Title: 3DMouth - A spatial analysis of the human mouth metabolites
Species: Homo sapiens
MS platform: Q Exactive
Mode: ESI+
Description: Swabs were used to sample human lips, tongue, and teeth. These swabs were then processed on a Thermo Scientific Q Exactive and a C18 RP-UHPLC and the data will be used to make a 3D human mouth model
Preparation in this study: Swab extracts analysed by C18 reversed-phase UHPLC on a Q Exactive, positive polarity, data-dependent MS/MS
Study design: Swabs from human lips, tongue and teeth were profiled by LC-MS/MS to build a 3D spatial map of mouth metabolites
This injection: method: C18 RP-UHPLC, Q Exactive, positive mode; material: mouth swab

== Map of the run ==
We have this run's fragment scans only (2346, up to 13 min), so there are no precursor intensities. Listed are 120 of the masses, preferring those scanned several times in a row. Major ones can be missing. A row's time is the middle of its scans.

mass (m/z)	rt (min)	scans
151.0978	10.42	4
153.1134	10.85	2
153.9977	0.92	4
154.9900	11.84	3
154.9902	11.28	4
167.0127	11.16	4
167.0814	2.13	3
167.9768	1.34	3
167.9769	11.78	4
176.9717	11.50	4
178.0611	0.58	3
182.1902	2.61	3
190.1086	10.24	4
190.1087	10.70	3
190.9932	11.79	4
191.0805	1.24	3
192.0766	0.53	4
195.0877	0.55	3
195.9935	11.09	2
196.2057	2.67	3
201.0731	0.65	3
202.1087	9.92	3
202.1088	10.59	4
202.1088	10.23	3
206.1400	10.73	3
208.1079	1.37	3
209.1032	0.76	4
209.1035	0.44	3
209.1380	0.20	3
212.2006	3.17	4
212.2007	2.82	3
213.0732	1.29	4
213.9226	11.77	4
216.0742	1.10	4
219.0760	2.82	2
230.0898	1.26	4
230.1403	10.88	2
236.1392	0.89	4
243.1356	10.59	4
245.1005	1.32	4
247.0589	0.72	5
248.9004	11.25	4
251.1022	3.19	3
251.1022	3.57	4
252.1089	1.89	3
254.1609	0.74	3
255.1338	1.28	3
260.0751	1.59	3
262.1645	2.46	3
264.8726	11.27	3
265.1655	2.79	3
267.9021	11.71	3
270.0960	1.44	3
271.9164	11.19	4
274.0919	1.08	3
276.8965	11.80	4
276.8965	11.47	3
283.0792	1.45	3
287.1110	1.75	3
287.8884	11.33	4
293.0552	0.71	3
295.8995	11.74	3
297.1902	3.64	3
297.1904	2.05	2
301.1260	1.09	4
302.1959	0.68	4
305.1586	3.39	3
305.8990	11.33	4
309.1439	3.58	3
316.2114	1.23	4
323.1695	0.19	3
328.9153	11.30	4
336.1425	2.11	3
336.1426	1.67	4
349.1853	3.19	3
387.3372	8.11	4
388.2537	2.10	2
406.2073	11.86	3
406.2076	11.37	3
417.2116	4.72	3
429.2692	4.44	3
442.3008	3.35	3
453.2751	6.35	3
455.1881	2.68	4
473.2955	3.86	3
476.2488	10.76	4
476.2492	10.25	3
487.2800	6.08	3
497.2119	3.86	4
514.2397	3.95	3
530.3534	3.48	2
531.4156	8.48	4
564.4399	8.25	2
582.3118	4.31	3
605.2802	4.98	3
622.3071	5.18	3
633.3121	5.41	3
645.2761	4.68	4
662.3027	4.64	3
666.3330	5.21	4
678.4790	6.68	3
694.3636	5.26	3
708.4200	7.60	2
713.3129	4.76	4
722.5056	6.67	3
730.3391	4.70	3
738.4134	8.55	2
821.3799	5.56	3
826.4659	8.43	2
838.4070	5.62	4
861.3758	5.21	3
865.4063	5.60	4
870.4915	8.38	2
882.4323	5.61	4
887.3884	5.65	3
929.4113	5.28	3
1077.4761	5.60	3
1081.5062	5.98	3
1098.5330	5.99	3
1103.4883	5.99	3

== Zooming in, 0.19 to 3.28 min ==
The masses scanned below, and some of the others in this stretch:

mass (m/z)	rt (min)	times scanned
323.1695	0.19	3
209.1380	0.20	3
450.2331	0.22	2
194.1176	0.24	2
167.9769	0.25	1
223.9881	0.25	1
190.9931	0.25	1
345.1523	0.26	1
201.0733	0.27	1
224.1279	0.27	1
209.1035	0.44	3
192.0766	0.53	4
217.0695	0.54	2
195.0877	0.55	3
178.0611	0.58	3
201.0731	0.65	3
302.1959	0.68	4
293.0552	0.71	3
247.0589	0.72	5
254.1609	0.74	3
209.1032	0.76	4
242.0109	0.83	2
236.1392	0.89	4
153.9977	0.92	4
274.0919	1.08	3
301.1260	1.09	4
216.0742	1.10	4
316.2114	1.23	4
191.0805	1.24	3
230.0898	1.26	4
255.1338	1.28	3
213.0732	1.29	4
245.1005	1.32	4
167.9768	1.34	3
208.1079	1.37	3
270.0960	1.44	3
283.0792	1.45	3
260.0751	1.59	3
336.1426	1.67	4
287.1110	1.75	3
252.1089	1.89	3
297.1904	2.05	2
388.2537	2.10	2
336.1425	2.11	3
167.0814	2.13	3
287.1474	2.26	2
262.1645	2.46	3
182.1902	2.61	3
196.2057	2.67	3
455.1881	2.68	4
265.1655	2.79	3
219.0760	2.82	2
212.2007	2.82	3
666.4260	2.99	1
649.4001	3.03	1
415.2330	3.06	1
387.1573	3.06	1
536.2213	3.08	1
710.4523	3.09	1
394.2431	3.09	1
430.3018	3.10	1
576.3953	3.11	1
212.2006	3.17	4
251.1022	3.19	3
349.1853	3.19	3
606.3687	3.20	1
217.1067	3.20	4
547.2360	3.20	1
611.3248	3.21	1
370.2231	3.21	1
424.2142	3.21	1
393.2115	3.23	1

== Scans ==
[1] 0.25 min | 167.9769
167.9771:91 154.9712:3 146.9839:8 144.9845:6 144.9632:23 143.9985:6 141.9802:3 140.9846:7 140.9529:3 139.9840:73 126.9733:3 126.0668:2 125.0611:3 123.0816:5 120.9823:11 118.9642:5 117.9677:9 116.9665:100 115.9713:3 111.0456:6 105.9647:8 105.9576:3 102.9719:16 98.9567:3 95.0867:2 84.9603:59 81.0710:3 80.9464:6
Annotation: Reads as inorganic or metal-containing ion.

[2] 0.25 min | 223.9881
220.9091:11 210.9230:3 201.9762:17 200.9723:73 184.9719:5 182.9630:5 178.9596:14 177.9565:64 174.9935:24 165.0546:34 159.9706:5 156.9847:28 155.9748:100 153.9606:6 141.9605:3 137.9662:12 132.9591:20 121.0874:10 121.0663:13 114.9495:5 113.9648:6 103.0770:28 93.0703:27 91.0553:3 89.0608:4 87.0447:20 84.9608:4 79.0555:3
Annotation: Reads as inorganic or metal-containing ion.

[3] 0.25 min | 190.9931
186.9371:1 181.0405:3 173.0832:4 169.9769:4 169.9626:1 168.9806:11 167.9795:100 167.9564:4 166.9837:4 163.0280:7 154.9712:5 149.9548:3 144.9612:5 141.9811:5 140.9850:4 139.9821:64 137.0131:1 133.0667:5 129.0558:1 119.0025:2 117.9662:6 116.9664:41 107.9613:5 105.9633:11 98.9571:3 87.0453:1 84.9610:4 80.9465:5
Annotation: Reads as inorganic or metal-containing ion.

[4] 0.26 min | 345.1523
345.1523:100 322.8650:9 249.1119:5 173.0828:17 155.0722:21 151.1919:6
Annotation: The ion is C14H26NaO8+. Another ion of the same compound would help confirm this.

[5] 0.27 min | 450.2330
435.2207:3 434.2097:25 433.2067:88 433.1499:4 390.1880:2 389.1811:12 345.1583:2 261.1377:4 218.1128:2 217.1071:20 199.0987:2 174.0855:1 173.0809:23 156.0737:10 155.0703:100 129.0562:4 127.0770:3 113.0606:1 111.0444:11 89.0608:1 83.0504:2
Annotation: [M+NH4]+ of C20H32O10, probably 1,4,7,14,17,20-hexaoxacyclohexacosane-8,13,21,26-tetrone, O=C1CCCCC(=O)OCCOCCOC(=O)CCCCC(=O)OCCOCCO1. Likely class: Carboxylic acids and derivatives.
Annotated peaks:
- 433.2067 C20H33O10+ (NH3 lost)
- 389.1811 C18H29O9+ (C2H7NO lost)
- 217.1071 C10H17O5+
- 173.0809 C8H13O4+
- 111.0444 C6H7O2+
Candidates for C20H32O10 [M+NH4]+, with the chance of each:
- 1,4,7,14,17,20-hexaoxacyclohexacosane-8,13,21,26-tetrone, O=C1CCCCC(=O)OCCOCCOC(=O)CCCCC(=O)OCCOCCO1 (0.74)
- none of these (0.26)

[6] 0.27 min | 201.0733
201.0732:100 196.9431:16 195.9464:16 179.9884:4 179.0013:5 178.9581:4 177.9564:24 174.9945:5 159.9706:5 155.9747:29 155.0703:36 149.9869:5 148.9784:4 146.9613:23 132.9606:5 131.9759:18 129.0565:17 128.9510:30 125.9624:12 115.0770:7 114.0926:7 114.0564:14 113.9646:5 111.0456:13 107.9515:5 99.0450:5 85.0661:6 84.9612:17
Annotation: Ion formula probably C7H14NaO5+. This spectrum alone may not be enough to confirm it. Much of the strong signal is not assigned to this ion.

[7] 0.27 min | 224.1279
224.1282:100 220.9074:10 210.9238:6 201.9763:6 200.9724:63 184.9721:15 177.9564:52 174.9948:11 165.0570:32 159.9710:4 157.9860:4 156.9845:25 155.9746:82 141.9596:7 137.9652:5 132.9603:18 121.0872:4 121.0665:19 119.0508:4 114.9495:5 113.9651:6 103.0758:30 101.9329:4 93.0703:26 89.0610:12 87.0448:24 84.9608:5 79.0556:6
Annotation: The ion is C12H18NO3+. A better scan would help confirm this. Much of the strong signal is not assigned to this ion.

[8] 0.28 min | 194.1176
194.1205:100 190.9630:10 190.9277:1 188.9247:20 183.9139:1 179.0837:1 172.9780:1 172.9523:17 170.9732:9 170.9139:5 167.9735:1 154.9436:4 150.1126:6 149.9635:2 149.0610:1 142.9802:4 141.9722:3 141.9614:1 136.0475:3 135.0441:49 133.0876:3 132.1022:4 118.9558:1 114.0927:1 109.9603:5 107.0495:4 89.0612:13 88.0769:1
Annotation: Mass differences fit C3H9N to 135.0441. No formula scored well. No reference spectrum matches.

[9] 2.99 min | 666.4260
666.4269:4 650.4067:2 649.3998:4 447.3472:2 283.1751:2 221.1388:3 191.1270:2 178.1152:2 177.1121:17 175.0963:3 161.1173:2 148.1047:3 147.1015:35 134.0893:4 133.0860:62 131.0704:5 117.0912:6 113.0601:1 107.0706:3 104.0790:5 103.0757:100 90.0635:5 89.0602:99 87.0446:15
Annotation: [M+NH4]+ of C29H60O15, probably COCCOCCOCCOCCOCCOCCOCCOCCOCCOCCOCCOCCOCCOCCO.
Annotated peaks:
- 666.4269 C29H64NO15+ (precursor)
- 649.3998 C29H61O15+ (NH3 lost)
- 177.1121 C8H17O4+
- 147.1015 C7H15O3+ from *CCOCCOCCOC
- 131.0704 C6H11O3+
- 117.0912 C6H13O2+
- 103.0757 C5H11O2+ from *CCOCCOC
- 89.0602 C4H9O2+
- 87.0446 C4H7O2+
Candidates for C29H60O15 [M+NH4]+, with the chance of each:
- COCCOCCOCCOCCOCCOCCOCCOCCOCCOCCOCCOCCOCCOCCO (0.72)
- none of these (0.28)

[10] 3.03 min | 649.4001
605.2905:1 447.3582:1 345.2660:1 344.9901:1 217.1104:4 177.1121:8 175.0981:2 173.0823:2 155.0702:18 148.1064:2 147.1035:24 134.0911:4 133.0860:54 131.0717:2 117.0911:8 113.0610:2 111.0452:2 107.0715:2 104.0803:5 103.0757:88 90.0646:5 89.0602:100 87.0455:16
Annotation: Appears at about the same time as scan 9, and the two masses fit one molecule, C29H60O15, as [M+NH4]+ there and [M+H]+ here. [M+H]+ of C29H60O15; a weak lead is COCCOCCOCCOCCOCCOCCOCCOCCOCCOCCOCCOCCOCCOCCO or something close to it.
Annotated peaks:
- 177.1121 C8H17O4+
- 117.0911 C6H13O2+
- 103.0757 C5H11O2+
- 89.0602 C4H9O2+
Candidates for C29H60O15 [M+H]+, with the chance of each:
- COCCOCCOCCOCCOCCOCCOCCOCCOCCOCCOCCOCCOCCOCCO (0.40)
- none of these (0.60)

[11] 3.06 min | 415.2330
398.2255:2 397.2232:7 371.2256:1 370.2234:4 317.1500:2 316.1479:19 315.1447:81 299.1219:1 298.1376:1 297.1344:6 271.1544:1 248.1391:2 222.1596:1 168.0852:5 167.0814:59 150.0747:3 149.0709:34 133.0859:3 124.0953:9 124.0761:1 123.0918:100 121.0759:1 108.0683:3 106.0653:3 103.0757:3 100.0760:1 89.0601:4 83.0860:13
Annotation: Ion formula probably C22H31N4O4+.
Annotated peaks:
- 397.2232 C22H29N4O3+ (H2O lost)
- 315.1447 C16H19N4O3+ (C6H12O lost)
- 297.1344 C16H17N4O2+ (C6H14O2 lost)
- 167.0814 C8H11N2O2+
- 149.0709 C8H9N2O+
- 123.0918 C7H11N2+
- 83.0860 C6H11+

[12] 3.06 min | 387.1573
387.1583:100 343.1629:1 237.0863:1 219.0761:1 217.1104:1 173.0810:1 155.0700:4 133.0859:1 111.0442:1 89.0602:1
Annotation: Ion formula probably C20H23N2O6+.
Annotated peaks:
- 387.1583 C20H23N2O6+ (precursor)
- 237.0863 C11H13N2O4+ (C9H10O2 lost)
- 219.0761 C11H11N2O3+ (C9H12O3 lost)
- 217.1104 C13H15NO2+•
- 173.0810 C8H13O4+
- 111.0442 C6H7O2+
- 89.0602 C4H9O2+

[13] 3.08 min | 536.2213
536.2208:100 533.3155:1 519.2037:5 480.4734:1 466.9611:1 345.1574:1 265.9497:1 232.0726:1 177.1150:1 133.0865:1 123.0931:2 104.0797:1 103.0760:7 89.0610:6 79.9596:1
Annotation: C23H35N3NaO10+; most likely C23H35N3O10 as [M+Na]+. No structure assigned. Another ion of the same compound would help confirm this.
Annotated peaks:
- 536.2208 C23H35N3NaO10+ (precursor)
- 177.1150 C11H15NO+•
- 123.0931 C7H11N2+
- 103.0760 C5H11O2+
- 89.0610 C4H9O2+

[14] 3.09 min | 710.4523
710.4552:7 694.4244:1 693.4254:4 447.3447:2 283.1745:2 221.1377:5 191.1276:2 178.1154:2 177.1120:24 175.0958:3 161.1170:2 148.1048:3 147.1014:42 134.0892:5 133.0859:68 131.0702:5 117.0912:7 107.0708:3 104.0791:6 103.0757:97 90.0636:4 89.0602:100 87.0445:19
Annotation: [M+NH4]+ of C31H64O16; best candidate, uncertain: COCCOCCOCCOCCOCCOCCOCCOCCOCCOCCOCCOCCOCCOCCOCCO.
Annotated peaks:
- 710.4552 C31H68NO16+ (precursor)
- 221.1377 C10H21O5+
- 177.1120 C8H17O4+
- 147.1014 C7H15O3+
- 131.0702 C6H11O3+
- 117.0912 C6H13O2+
- 103.0757 C5H11O2+
- 89.0602 C4H9O2+
- 87.0445 C4H7O2+
Candidates for C31H64O16 [M+NH4]+, with the chance of each:
- COCCOCCOCCOCCOCCOCCOCCOCCOCCOCCOCCOCCOCCOCCOCCO (0.62)
- none of these (0.38)

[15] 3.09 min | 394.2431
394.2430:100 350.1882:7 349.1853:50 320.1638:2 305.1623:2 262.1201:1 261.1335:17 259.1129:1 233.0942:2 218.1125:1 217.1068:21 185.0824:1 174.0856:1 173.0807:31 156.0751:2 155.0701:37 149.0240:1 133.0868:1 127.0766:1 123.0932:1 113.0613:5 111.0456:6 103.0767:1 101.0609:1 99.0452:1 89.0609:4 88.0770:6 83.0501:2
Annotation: Ion formula probably C18H36NO8+. A better scan would help confirm this.
Annotated peaks:
- 394.2430 C18H36NO8+ (precursor)
- 349.1853 C16H29O8+ (C2H7N lost)
- 261.1335 C12H21O6+ (C6H15NO2 lost)
- 217.1068 C10H17O5+ (C8H19NO3 lost)
- 173.0807 C8H13O4+
- 89.0609 C4H9O2+
- 88.0770 C4H10NO+

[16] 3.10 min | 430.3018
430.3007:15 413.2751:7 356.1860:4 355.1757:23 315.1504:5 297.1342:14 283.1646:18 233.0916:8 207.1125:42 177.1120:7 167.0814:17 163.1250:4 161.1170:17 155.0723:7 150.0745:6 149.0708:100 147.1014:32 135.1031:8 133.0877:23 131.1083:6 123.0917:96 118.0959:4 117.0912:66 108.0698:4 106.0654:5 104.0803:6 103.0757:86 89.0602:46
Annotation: C19H44NO9+; most likely C19H40O9 as [M+NH4]+. No structure assigned.

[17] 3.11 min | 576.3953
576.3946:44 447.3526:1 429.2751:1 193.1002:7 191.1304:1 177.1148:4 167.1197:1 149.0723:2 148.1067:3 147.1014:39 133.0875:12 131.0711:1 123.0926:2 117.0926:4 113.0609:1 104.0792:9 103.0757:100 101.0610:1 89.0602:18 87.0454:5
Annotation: C26H58NO12+; most likely C26H54O12 as [M+NH4]+. No structure assigned.
Annotated peaks:
- 576.3946 C26H58NO12+ (precursor)
- 147.1014 C7H15O3+
- 103.0757 C5H11O2+
- 89.0602 C4H9O2+
- 87.0454 C4H7O2+
Candidates for C26H54O12 [M+NH4]+, with the chance of each:
- COCCOCCOCCOCCOCCOCCOCCOCCOCCOCCOCCOC(C)C (0.47)
- CCCOCCOCCOCCOCCOCCOCCOCCOCCOCCOCCOCCOC (0.10)
- CCOCCOCCOCCOCCOCCOCCOCCOCCOCCOCCOCCOCC (0.03)
- none of these (0.40)

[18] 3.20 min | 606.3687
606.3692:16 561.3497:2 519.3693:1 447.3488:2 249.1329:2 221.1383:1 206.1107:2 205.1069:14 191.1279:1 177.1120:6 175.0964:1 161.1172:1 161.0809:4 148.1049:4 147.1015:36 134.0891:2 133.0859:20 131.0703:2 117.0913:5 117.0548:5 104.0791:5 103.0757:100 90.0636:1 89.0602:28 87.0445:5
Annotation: C26H56NO14+; most likely C26H52O14 as [M+NH4]+. No structure assigned.
Annotated peaks:
- 606.3692 C26H56NO14+ (precursor)
- 205.1069 C9H17O5+
- 177.1120 C8H17O4+
- 161.0809 C7H13O4+
- 147.1015 C7H15O3+
- 117.0913 C6H13O2+
- 117.0548 C5H9O3+
- 103.0757 C5H11O2+
- 89.0602 C4H9O2+
- 87.0445 C4H7O2+

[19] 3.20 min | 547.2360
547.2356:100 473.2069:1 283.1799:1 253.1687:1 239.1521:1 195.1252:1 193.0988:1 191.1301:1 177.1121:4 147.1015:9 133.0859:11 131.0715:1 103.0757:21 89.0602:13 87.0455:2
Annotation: C23H40NaO13+; most likely C23H40O13 as [M+Na]+. No structure assigned. Another ion of the same compound would help confirm this.
Annotated peaks:
- 547.2356 C23H40NaO13+ (precursor)
- 177.1121 C8H17O4+
- 147.1015 C7H15O3+
- 131.0715 C6H11O3+
- 103.0757 C5H11O2+
- 89.0602 C4H9O2+

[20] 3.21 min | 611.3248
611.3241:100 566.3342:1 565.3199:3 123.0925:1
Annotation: Comes out with scan 18, and the two masses fit one molecule, C26H52O14, as [M+NH4]+ there and [M+Na]+ here. The ion is then C26H52NaO14+.
Annotated peaks:
- 611.3241 C26H52NaO14+ (precursor)
- 565.3199 C25H50NaO12+ (CH2O2 lost)

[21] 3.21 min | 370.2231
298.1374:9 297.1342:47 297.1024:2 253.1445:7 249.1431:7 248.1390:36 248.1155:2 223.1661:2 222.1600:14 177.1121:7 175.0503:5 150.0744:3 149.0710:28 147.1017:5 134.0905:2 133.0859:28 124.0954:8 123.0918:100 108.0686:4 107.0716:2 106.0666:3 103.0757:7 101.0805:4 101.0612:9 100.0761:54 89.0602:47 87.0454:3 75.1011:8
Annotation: C20H28N5O2+; most likely C20H27N5O2 as [M+H]+. No structure assigned.
Annotated peaks:
- 297.1342 C16H17N4O2+ (C4H11N lost)
- 253.1445 C15H17N4+ (C5H11NO2 lost)
- 248.1390 C13H18N3O2+ (C7H10N2 lost)
- 222.1600 C12H20N3O+ (C8H8N2O lost)
- 175.0503 C9H7N2O2+ (C11H21N3 lost)
- 149.0710 C8H9N2O+
- 123.0918 C7H11N2+
- 103.0757 C5H11O2+
- 100.0761 C5H10NO+

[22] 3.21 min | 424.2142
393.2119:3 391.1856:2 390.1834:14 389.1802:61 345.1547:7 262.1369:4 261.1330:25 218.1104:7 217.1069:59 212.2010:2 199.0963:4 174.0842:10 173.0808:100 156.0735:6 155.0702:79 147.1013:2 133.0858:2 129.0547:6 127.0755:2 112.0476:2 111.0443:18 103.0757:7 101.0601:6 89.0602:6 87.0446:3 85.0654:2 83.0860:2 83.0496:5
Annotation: C18H34NO10+; most likely C18H30O10 as [M+NH4]+. No structure assigned. Likely class: Carboxylic acids and derivatives.
Annotated peaks:
- 389.1802 C18H29O9+ (H2O + NH3 lost)
- 345.1547 C16H25O8+
- 261.1330 C12H21O6+ (C6H13NO4 lost)
- 217.1069 C10H17O5+
- 199.0963 C10H15O4+
- 173.0808 C8H13O4+
- 129.0547 C6H9O3+
- 111.0443 C6H7O2+
- 103.0757 C5H11O2+
- 101.0601 C5H9O2+
- 89.0602 C4H9O2+
- 83.0496 C5H7O+
Candidates for C18H30O10 [M+NH4]+, with the chance of each:
- O=C(O)CCCCC(=O)OCCOCCOCCOC(=O)CCCCC(=O)O (0.30)
- O=C(CCCCC(=O)OCCOC(=O)CCCCC(=O)OCCO)OCCO (0.05)
- O=C(O)CCCCC(=O)OCCOCCOC(=O)CCCCC(=O)OCCO (in silico) (0.03)
- none of these (0.62)

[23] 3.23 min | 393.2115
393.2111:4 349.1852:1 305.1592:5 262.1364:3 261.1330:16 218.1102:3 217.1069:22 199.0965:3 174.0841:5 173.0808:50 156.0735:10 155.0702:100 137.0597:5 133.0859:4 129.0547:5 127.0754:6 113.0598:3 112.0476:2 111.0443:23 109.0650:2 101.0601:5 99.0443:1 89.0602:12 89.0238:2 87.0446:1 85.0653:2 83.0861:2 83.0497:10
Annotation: C18H33O9+; most likely C18H32O9 as [M+H]+. No structure assigned.
Annotated peaks:
- 393.2111 C18H33O9+ (precursor)
- 305.1592 C14H25O7+ (C4H8O2 lost)
- 261.1330 C12H21O6+ (C6H12O3 lost)
- 217.1069 C10H17O5+ (C8H16O4 lost)
- 173.0808 C8H13O4+
- 137.0597 C8H9O2+
- 129.0547 C6H9O3+
- 127.0754 C7H11O2+
- 111.0443 C6H7O2+
- 101.0601 C5H9O2+
- 89.0602 C4H9O2+
- 83.0497 C5H7O+

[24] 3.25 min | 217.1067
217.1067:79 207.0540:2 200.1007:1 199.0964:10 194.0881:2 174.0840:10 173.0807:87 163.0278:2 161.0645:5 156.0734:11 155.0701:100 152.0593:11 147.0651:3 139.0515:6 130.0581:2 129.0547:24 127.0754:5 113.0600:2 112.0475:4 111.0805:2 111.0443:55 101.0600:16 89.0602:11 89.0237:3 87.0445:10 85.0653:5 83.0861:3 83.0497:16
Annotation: The ion is C10H17O5+. Possibly formed in the source.
Annotated peaks:
- 217.1067 C10H17O5+ (precursor)
- 199.0964 C10H15O4+ (H2O lost)
- 173.0807 C8H13O4+ (C2H4O lost)
- 129.0547 C6H9O3+ (C4H8O2 lost)
- 127.0754 C7H11O2+ (C3H6O3 lost)
- 111.0443 C6H7O2+ (C4H10O3 lost)
- 101.0600 C5H9O2+ (C5H8O3 lost)
- 89.0602 C4H9O2+ (C6H8O3 lost)
- 87.0445 C4H7O2+ (C6H10O3 lost)
- 85.0653 C5H9O+ (C5H8O4 lost)
- 83.0497 C5H7O+ (C5H10O4 lost)

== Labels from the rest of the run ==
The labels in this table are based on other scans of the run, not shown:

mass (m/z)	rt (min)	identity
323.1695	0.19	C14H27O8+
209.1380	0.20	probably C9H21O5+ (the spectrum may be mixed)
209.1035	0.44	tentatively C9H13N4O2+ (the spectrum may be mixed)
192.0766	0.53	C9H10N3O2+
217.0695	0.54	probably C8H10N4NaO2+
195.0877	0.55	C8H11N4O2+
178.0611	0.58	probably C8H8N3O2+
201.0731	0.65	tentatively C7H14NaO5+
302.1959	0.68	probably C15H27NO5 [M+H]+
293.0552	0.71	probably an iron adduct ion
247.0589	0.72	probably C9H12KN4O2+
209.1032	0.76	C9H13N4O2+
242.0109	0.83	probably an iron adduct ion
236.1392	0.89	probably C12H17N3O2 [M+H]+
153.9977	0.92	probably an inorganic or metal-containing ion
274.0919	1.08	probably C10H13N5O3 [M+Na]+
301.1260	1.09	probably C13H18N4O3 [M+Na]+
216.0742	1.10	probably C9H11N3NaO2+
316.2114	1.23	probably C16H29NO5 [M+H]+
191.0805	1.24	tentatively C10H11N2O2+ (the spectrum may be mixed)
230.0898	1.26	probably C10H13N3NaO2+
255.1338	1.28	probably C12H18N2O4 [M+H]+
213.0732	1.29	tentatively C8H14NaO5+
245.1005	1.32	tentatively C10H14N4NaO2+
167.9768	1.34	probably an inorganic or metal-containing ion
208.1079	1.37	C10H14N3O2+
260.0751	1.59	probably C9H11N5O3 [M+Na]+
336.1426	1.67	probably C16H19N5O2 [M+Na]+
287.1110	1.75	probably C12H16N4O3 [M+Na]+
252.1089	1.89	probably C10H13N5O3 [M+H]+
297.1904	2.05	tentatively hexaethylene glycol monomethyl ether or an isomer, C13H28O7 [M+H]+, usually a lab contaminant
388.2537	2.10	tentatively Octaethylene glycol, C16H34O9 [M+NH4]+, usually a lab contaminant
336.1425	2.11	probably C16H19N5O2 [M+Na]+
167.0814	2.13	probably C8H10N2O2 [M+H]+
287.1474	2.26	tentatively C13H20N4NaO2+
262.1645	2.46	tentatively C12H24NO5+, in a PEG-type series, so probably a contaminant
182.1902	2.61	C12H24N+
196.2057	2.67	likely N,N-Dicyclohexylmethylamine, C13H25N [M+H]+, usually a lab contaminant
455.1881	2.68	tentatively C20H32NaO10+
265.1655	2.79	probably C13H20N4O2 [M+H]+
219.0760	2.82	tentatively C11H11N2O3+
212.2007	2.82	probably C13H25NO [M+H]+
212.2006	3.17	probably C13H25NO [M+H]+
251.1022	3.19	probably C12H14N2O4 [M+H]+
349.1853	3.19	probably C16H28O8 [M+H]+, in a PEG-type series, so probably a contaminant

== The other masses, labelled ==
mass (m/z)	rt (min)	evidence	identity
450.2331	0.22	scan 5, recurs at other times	likely 1,4,7,14,17,20-hexaoxacyclohexacosane-8,13,21,26-tetrone, C20H32O10 [M+NH4]+, usually a lab contaminant (perhaps background, or a peak's tail)
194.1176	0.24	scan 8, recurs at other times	unknown (perhaps background, or a peak's tail)
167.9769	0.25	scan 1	probably an inorganic or metal-containing ion
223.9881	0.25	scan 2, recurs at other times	probably an inorganic or metal-containing ion (perhaps background, or a peak's tail)
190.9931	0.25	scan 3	probably an inorganic or metal-containing ion
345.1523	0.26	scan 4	probably C14H26NaO8+
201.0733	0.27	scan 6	tentatively C7H14NaO5+ (the spectrum may be mixed)
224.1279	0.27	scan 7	probably C12H18NO3+ (the spectrum may be mixed)
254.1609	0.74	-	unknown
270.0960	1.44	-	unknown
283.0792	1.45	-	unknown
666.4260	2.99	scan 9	likely COCCOCCOCCOCCOCCOCCOCCOCCOCCOCCOCCOCCOCCOCCO, C29H60O15 [M+NH4]+, usually a lab contaminant
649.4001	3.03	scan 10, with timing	probably [M+H]+ of the molecule that gives 666.4260 (likely COCCOCCOCCOCCOCCOCCOCCOCCOCCOCCOCCOCCOCCOCCO), usually a lab contaminant
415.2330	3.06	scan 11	tentatively C22H31N4O4+
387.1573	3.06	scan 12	tentatively C20H23N2O6+
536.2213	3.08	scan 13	probably C23H35N3O10 [M+Na]+
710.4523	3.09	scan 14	tentatively COCCOCCOCCOCCOCCOCCOCCOCCOCCOCCOCCOCCOCCOCCOCCO, C31H64O16 [M+NH4]+, usually a lab contaminant
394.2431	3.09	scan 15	tentatively C18H36NO8+, in a PEG-type series, so probably a contaminant
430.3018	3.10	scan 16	probably C19H40O9 [M+NH4]+
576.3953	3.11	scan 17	probably C26H54O12 [M+NH4]+
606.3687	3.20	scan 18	probably C26H52O14 [M+NH4]+, in a PEG-type series, so probably a contaminant
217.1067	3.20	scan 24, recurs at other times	C10H17O5+ (perhaps background, or a peak's tail)
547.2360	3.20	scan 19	probably C23H40O13 [M+Na]+
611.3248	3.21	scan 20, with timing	probably [M+Na]+ of the molecule that gives 606.3687 (C26H52O14), in a PEG-type series, so probably a contaminant
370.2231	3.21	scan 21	probably C20H27N5O2 [M+H]+
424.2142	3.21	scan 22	probably C18H30O10 [M+NH4]+
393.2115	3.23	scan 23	probably C18H32O9 [M+H]+, in a PEG-type series, so probably a contaminant

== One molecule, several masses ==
- At 2.99 min, 2 masses probably come from one molecule, likely COCCOCCOCCOCCOCCOCCOCCOCCOCCOCCOCCOCCOCCOCCO (C29H60O15), usually a lab contaminant: 666.4260 [M+NH4]+ and 649.4001 [M+H]+.
- At 3.20 min, 2 masses probably come from one molecule, C26H52O14, in a PEG-type series, so probably a contaminant: 606.3687 [M+NH4]+ and 611.3248 [M+Na]+.